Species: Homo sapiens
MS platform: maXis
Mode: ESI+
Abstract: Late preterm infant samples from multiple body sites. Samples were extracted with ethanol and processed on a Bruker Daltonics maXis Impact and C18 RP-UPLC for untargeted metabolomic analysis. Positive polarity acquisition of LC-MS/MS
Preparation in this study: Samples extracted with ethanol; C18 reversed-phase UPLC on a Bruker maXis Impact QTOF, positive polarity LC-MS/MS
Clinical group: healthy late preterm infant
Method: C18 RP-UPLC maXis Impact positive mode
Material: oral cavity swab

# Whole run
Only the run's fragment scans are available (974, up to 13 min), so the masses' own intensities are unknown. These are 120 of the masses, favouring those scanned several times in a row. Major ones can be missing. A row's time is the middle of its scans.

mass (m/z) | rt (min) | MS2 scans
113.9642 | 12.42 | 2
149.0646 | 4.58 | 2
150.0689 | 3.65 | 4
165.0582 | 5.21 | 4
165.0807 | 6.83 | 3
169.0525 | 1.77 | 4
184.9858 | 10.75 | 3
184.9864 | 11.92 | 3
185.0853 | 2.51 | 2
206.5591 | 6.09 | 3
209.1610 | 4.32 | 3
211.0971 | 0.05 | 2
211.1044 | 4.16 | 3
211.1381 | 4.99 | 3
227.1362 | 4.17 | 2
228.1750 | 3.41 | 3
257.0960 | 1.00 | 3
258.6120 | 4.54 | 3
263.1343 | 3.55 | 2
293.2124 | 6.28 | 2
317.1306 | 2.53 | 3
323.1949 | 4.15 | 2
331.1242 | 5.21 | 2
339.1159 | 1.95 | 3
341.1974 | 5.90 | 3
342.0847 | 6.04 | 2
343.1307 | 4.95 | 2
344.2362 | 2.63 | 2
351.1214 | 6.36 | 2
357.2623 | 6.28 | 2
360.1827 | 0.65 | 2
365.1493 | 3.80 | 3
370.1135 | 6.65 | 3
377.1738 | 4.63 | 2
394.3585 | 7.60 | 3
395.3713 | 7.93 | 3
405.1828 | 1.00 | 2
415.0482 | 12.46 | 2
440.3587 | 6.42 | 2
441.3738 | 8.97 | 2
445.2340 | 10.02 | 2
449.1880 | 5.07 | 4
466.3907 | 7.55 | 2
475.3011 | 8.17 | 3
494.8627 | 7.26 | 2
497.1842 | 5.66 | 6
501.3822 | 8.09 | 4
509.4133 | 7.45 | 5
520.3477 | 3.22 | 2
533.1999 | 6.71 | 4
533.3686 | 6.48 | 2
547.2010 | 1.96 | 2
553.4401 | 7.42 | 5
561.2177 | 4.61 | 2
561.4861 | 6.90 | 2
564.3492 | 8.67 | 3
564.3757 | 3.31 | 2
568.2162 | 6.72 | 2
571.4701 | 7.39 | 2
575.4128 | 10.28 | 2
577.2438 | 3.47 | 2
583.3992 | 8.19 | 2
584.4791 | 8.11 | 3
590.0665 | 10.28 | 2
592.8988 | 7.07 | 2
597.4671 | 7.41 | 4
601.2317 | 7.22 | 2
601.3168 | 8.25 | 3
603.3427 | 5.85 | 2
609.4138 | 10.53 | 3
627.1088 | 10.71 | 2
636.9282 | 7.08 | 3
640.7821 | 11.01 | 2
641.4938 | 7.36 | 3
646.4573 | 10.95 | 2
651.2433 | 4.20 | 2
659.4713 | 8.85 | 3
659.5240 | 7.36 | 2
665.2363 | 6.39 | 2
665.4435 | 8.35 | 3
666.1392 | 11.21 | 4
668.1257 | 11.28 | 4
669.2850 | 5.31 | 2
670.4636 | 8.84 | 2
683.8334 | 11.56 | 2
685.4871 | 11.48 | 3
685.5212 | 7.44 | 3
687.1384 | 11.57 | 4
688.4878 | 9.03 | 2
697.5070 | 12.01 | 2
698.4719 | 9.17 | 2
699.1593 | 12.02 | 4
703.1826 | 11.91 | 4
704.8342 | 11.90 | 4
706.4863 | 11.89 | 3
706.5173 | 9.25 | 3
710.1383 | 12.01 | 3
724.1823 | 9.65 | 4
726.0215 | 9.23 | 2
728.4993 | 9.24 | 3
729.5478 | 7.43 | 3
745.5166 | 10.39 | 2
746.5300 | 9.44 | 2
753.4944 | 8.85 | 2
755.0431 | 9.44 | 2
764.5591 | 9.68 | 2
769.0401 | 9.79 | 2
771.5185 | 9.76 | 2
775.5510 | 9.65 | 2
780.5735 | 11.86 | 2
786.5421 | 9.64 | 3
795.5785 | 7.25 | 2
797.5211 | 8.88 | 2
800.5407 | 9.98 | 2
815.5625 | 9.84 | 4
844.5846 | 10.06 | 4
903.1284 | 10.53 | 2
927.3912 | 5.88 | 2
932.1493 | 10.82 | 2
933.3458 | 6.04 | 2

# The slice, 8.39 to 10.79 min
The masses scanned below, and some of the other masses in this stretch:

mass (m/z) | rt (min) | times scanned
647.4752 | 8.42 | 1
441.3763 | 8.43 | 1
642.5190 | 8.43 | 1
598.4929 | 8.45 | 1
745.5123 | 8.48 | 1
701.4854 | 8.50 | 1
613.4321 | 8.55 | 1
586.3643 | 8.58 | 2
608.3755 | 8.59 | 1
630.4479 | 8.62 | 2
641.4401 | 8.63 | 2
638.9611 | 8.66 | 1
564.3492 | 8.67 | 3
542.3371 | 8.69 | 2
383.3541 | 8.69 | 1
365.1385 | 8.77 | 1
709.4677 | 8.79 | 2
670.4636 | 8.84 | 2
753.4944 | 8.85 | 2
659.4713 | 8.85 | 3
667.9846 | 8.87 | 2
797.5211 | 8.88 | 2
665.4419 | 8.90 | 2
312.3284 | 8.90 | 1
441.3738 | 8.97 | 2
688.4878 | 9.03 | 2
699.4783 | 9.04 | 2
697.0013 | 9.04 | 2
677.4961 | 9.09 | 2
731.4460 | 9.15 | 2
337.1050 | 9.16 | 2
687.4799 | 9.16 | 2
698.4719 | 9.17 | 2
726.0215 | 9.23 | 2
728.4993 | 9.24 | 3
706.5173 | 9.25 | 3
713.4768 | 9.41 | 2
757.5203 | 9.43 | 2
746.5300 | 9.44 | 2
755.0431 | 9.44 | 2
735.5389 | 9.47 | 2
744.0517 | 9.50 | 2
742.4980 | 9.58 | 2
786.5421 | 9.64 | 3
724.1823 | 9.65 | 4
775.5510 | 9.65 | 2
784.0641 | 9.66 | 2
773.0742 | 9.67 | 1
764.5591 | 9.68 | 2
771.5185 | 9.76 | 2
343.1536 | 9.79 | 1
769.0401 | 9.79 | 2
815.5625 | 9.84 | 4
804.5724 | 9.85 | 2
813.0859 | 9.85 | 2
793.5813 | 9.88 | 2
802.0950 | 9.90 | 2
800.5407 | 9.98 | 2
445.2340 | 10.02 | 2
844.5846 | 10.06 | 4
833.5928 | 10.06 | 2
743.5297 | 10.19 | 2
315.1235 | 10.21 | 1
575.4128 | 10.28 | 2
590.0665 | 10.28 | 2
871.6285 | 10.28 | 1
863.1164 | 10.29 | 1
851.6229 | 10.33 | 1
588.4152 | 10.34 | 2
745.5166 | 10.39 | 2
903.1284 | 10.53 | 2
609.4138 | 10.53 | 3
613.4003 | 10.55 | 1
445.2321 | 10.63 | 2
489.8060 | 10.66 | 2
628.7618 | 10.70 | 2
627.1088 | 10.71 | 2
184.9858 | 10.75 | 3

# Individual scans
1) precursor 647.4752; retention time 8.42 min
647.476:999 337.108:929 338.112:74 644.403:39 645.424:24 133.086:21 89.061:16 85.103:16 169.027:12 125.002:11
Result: Formula candidates: C34H68N2O7P+, score 0.09. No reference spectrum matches.

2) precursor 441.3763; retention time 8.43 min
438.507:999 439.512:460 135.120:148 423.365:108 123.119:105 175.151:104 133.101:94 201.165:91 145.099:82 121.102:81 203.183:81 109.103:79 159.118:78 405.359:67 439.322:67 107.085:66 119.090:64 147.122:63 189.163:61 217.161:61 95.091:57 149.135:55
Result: Ion formula C30H49O2+; adduct and structure open. A better scan would help confirm this. Some main peaks are unassigned, so the spectrum may be mixed.

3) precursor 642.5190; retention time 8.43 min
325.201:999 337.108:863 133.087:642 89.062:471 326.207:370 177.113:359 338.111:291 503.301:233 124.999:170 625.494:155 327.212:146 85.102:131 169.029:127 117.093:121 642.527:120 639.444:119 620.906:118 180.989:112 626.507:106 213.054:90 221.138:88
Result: Precursor loses NH3 to 625.494. Low-mass fragments fit 117.093 C6H13O2+, 89.062 C4H9O2+, 85.102 C6H13+. Possible markers: 89.062 (polyethylene glycol unit). No confident formula. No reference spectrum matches.

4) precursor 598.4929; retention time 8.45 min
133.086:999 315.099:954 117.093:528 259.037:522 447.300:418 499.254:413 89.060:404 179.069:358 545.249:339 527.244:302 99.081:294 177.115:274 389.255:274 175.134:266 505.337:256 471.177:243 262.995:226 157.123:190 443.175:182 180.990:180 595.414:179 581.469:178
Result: Precursor loses NH3 to 581.469. Low-mass fragments fit 89.060 C4H9O2+. Possible markers: 89.060 (polyethylene glycol unit). No confident formula. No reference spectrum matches.

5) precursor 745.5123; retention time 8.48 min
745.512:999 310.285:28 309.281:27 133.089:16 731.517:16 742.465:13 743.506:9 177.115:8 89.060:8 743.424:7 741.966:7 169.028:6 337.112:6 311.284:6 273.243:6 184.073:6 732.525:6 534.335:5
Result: Ion C38H74NaO12+, likely [M+Na]+ of C38H74O12; structure open. This ion alone may not settle the call.
Fragment ions: 89.060: C4H9O2+; 177.115: C8H17O4+; 273.243: C16H33O3+; 309.281: C20H37O2+; 745.512: C38H74NaO12+ precursor

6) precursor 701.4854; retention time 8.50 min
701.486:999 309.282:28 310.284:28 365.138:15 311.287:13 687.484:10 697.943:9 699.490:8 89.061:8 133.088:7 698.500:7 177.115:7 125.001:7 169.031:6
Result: Ion formula probably C36H70NaO11+. A better scan would help confirm this.

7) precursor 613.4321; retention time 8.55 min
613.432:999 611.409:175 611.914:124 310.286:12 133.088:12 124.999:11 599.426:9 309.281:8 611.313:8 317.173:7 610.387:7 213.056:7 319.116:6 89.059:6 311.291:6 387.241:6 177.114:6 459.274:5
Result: Ion formula C32H62NaO9+; adduct and structure open. This ion alone may not settle the call.

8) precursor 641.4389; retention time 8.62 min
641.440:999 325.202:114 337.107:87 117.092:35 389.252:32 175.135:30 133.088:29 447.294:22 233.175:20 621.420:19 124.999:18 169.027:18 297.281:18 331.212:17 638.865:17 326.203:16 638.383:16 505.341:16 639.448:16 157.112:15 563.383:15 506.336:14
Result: Formula candidates: C32H66O10P+, score 0.11. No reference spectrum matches.

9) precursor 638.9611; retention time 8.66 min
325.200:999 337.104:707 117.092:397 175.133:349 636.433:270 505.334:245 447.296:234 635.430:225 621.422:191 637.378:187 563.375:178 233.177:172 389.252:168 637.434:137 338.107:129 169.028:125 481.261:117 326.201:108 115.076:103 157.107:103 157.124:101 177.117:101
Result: No confident formula. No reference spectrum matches.

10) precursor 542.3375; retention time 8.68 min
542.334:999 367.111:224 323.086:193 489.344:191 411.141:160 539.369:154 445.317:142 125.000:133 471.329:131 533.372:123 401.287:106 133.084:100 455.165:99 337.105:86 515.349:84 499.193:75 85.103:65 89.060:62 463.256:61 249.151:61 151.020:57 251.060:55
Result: Low-mass fragments fit 89.060 C4H9O2+, 85.103 C6H13+. Possible markers: 89.060 (polyethylene glycol unit). No confident formula. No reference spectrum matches.

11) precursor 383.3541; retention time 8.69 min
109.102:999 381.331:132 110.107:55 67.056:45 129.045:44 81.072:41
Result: Ion C24H47O3+, likely [M+H]+ of C24H46O3; structure open.
Fragment ions: 67.056: C5H7+; 81.072: C6H9+; 109.102: C8H13+

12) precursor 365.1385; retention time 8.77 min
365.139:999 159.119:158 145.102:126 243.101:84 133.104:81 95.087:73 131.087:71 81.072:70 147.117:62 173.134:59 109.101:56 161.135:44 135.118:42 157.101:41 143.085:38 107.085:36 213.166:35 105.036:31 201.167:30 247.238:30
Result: Ion formula probably C22H21O5+.
Fragment ions: 95.087: C7H11+; 107.085: C8H11+; 109.101: C8H13+; 131.087: C10H11+; 135.118: C10H15+; 143.085: C11H11+; 145.102: C11H13+; 147.117: C11H15+; 157.101: C12H13+; 159.119: C12H15+; 243.101: C15H15O3+; 365.139: C22H21O5+ precursor

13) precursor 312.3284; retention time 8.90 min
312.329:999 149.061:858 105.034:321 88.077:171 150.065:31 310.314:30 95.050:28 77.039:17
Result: Ion formula C20H42NO+; adduct and structure open. A better scan would help confirm this.

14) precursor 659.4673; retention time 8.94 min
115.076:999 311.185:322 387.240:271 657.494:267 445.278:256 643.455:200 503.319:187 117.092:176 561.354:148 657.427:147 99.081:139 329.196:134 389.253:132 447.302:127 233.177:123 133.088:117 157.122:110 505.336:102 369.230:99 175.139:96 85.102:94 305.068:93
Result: Low-mass fragments fit 85.102 C6H13+. No confident formula. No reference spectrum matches.

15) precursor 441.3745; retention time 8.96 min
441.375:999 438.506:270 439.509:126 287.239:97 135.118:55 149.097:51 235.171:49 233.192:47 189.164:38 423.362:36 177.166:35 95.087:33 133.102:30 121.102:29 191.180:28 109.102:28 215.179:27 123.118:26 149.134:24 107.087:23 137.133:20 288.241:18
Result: Ion formula C30H49O2+; adduct and structure open. Class: Prenol lipids.
Fragment ions: 95.087: C7H11+; 107.087: C8H11+; 109.102: C8H13+; 121.102: C9H13+; 123.118: C9H15+; 133.102: C10H13+; 135.118: C10H15+; 137.133: C10H17+; 149.097: C10H13O+; 149.134: C11H17+; 177.166: C13H21+; 189.164: C14H21+; 191.180: C14H23+; 215.179: C16H23+; 233.192: C16H25O+; 235.171: C15H23O2+; 287.239: C20H31O+; 423.362: C30H47O+ (H2O lost); 441.375: C30H49O2+ precursor

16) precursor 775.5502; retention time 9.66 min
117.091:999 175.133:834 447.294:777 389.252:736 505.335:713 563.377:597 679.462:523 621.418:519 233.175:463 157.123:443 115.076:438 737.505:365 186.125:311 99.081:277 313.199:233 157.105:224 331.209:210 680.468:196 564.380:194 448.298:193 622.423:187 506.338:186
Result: No confident formula. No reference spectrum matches.

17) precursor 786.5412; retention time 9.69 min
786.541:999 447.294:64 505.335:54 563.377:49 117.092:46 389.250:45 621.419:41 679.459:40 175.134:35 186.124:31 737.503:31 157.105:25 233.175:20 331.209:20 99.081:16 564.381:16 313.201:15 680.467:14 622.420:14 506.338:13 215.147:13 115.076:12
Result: Ion formula probably C44H78NNaO7P+. This ion alone may not settle the call.

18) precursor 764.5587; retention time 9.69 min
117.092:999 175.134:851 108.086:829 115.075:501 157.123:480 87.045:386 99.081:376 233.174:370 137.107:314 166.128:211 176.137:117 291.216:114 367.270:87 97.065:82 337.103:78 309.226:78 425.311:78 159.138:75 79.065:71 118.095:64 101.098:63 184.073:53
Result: Ion formula probably C44H79NO7P+. A better scan would help confirm this.
Fragment ions: 87.045: C4H7O2+; 97.065: C6H9O+; 99.081: C6H11O+; 101.098: C6H13O+; 115.075: C6H11O2+; 117.092: C6H13O2+; 157.123: C9H17O2+; 159.138: C9H19O2+; 175.134: C9H19O3+; 184.073: C5H15NO4P+; 233.174: C12H25O4+

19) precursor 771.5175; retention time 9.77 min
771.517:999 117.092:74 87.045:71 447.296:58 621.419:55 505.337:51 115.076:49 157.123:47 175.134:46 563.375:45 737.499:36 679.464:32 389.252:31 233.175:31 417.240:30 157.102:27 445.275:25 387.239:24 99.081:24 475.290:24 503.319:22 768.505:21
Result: Ion formula probably C42H76O10P+.
Fragment ions: 87.045: C4H7O2+; 99.081: C6H11O+; 115.076: C6H11O2+; 117.092: C6H13O2+; 157.102: C12H13+; 157.123: C9H17O2+; 175.134: C9H19O3+; 233.175: C12H25O4+; 387.239: C20H35O7+; 445.275: C23H42O6P+; 771.517: C42H76O10P+ precursor

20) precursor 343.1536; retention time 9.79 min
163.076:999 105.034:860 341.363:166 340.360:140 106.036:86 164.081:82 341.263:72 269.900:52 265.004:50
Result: [M+H]+ of C20H22O5; a weak lead is Di(propylene glycol) dibenzoate, CC(COCC(C)OC(=O)c1ccccc1)OC(=O)c1ccccc1 or something close to it. A better scan would help confirm this.
Candidates for C20H22O5 [M+H]+, with the chance of each: Di(propylene glycol) dibenzoate, CC(COCC(C)OC(=O)c1ccccc1)OC(=O)c1ccccc1: 33%; 3-(3-benzoyloxypropoxy)propyl benzoate, O=C(OCCCOCCCOC(=O)c1ccccc1)c1ccccc1: 15%; 2-(2-benzoyloxypropoxy)propyl benzoate, CC(COC(=O)c1ccccc1)OCC(C)OC(=O)c1ccccc1: 9%; 3-(2-benzoyloxypropoxy)propyl benzoate, CC(COCCCOC(=O)c1ccccc1)OC(=O)c1ccccc1: 4%; something else: 39%
Fragment ions: 105.034: C7H5O+; 163.076: C10H11O2+

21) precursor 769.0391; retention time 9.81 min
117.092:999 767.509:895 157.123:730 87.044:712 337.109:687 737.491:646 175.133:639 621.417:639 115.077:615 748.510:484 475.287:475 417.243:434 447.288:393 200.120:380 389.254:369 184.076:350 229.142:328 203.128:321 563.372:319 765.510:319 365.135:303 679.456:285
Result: Low-mass fragments fit 87.044 C4H7O2+. No confident formula. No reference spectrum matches.

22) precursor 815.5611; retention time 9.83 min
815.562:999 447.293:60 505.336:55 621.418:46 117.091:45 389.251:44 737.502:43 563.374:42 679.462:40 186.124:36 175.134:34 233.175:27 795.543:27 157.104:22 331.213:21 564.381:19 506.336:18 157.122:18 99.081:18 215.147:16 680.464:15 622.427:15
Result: Ion formula probably C46H81NaO8P+. This ion alone may not settle the call.

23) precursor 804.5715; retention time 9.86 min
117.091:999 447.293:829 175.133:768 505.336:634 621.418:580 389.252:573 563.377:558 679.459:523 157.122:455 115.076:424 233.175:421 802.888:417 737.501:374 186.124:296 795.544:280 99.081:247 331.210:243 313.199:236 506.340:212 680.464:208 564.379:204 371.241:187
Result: No confident formula. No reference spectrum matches.

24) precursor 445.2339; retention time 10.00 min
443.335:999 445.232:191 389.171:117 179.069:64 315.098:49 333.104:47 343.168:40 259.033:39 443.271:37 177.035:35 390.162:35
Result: Ion formula probably C20H39NaO7P+. Some main peaks are unassigned, so the spectrum may be mixed.

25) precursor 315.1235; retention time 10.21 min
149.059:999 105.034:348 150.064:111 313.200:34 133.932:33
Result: Likely Diethylene glycol dibenzoate, O=C(OCCOCCOC(=O)c1ccccc1)c1ccccc1 or a close isomer (C18H18O5, [M+H]+).
Candidates for C18H18O5 [M+H]+, with the chance of each: Diethylene glycol dibenzoate, O=C(OCCOCCOC(=O)c1ccccc1)c1ccccc1: 42%; something else: 58%
Fragment ions: 105.034: C7H5O+; 149.059: C9H9O2+

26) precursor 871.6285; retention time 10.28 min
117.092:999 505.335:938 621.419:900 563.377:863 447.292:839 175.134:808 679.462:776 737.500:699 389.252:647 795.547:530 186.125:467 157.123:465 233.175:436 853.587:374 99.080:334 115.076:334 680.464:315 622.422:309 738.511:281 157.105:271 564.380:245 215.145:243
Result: No confident formula. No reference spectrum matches.

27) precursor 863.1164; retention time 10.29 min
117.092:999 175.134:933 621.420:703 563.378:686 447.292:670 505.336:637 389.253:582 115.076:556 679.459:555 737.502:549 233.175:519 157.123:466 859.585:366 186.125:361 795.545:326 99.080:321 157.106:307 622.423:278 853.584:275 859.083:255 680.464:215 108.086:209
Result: No confident formula. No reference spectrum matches.

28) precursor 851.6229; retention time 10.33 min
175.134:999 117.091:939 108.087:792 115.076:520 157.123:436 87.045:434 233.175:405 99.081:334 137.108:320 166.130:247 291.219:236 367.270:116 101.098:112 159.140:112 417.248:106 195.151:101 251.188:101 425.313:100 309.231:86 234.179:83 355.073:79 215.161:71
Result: Low-mass fragments fit 137.108 C8H13N2+, 87.045 C4H7O2+. No confident formula. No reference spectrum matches.

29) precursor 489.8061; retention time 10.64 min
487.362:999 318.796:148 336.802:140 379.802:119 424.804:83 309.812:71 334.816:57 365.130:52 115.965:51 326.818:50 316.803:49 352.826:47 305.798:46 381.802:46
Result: Reads as inorganic or metal-containing ion.

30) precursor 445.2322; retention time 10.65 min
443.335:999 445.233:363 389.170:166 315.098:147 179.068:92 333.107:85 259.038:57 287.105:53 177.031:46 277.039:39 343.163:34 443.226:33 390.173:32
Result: Ion formula probably C20H39NaO7P+. Some main peaks are unassigned, so the spectrum may be mixed.

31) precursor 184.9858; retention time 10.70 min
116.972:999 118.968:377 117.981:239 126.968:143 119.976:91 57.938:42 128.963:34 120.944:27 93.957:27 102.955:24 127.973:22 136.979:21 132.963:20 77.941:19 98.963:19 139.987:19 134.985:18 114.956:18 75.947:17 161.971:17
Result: Reads as inorganic or metal-containing ion.

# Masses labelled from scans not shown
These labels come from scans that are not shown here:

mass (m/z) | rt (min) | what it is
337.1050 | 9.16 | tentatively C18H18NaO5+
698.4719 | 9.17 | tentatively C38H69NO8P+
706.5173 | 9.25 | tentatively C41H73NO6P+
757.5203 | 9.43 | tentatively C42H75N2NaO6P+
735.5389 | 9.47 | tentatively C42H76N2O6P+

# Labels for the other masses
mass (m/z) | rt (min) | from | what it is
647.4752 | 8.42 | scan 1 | not assigned
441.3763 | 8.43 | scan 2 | probably C30H49O2+ (the spectrum may be mixed)
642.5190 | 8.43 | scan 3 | not assigned
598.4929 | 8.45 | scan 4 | not assigned
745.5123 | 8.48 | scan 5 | probably C38H74O12 [M+Na]+
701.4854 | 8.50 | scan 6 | tentatively C36H70NaO11+
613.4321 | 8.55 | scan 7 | probably C32H62NaO9+
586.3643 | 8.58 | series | probably an ethoxylated polymer, in a series 44.026 Da apart in neutral mass
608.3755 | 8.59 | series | probably an ethoxylated polymer, in a series 44.026 Da apart in neutral mass
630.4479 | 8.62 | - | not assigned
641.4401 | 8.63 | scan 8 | not assigned
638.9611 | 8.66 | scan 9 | not assigned
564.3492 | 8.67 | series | probably an ethoxylated polymer, in a series 44.026 Da apart in neutral mass
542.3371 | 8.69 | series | probably an ethoxylated polymer, in a series 44.026 Da apart in neutral mass
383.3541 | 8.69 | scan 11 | probably C24H46O3 [M+H]+
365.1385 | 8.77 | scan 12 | tentatively C22H21O5+
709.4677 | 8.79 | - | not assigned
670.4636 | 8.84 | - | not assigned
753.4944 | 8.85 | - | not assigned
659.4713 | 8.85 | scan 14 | not assigned
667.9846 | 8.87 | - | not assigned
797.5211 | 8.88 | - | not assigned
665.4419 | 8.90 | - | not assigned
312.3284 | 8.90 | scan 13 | probably C20H42NO+
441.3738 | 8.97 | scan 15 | C30H49O2+
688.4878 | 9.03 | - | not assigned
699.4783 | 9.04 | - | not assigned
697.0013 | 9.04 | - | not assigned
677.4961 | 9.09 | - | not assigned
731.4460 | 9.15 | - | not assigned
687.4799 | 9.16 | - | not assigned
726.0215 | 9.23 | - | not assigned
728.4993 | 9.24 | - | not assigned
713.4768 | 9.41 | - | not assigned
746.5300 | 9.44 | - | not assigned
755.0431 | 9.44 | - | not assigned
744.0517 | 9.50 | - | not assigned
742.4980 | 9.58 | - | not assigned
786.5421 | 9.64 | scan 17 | tentatively C44H78NNaO7P+
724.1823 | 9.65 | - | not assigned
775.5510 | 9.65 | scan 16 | not assigned
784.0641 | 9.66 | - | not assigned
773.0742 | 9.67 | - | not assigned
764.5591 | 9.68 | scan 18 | tentatively C44H79NO7P+
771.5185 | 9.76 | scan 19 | tentatively C42H76O10P+
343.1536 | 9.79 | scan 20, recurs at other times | tentatively Di(propylene glycol) dibenzoate or an isomer, C20H22O5 [M+H]+, usually a lab contaminant (perhaps background, or a peak's tail)
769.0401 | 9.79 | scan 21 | not assigned
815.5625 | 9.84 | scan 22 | tentatively C46H81NaO8P+
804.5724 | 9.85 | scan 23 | not assigned
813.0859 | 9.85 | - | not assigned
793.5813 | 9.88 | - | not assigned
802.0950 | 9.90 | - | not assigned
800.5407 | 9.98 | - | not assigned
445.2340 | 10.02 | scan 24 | tentatively C20H39NaO7P+ (the spectrum may be mixed)
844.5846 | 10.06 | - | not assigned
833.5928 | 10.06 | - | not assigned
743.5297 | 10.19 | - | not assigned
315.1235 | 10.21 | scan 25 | likely Diethylene glycol dibenzoate or an isomer, C18H18O5 [M+H]+, usually a lab contaminant
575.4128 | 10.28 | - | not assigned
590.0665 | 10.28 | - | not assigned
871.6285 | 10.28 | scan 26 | not assigned
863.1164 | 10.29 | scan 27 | not assigned
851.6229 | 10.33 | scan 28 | not assigned
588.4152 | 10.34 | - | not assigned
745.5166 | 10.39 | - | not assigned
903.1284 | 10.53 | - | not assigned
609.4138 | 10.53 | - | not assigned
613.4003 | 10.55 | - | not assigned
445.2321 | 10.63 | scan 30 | tentatively C20H39NaO7P+ (the spectrum may be mixed)
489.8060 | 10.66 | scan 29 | probably an inorganic or metal-containing ion
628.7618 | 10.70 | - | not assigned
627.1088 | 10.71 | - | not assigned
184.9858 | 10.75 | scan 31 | probably an inorganic or metal-containing ion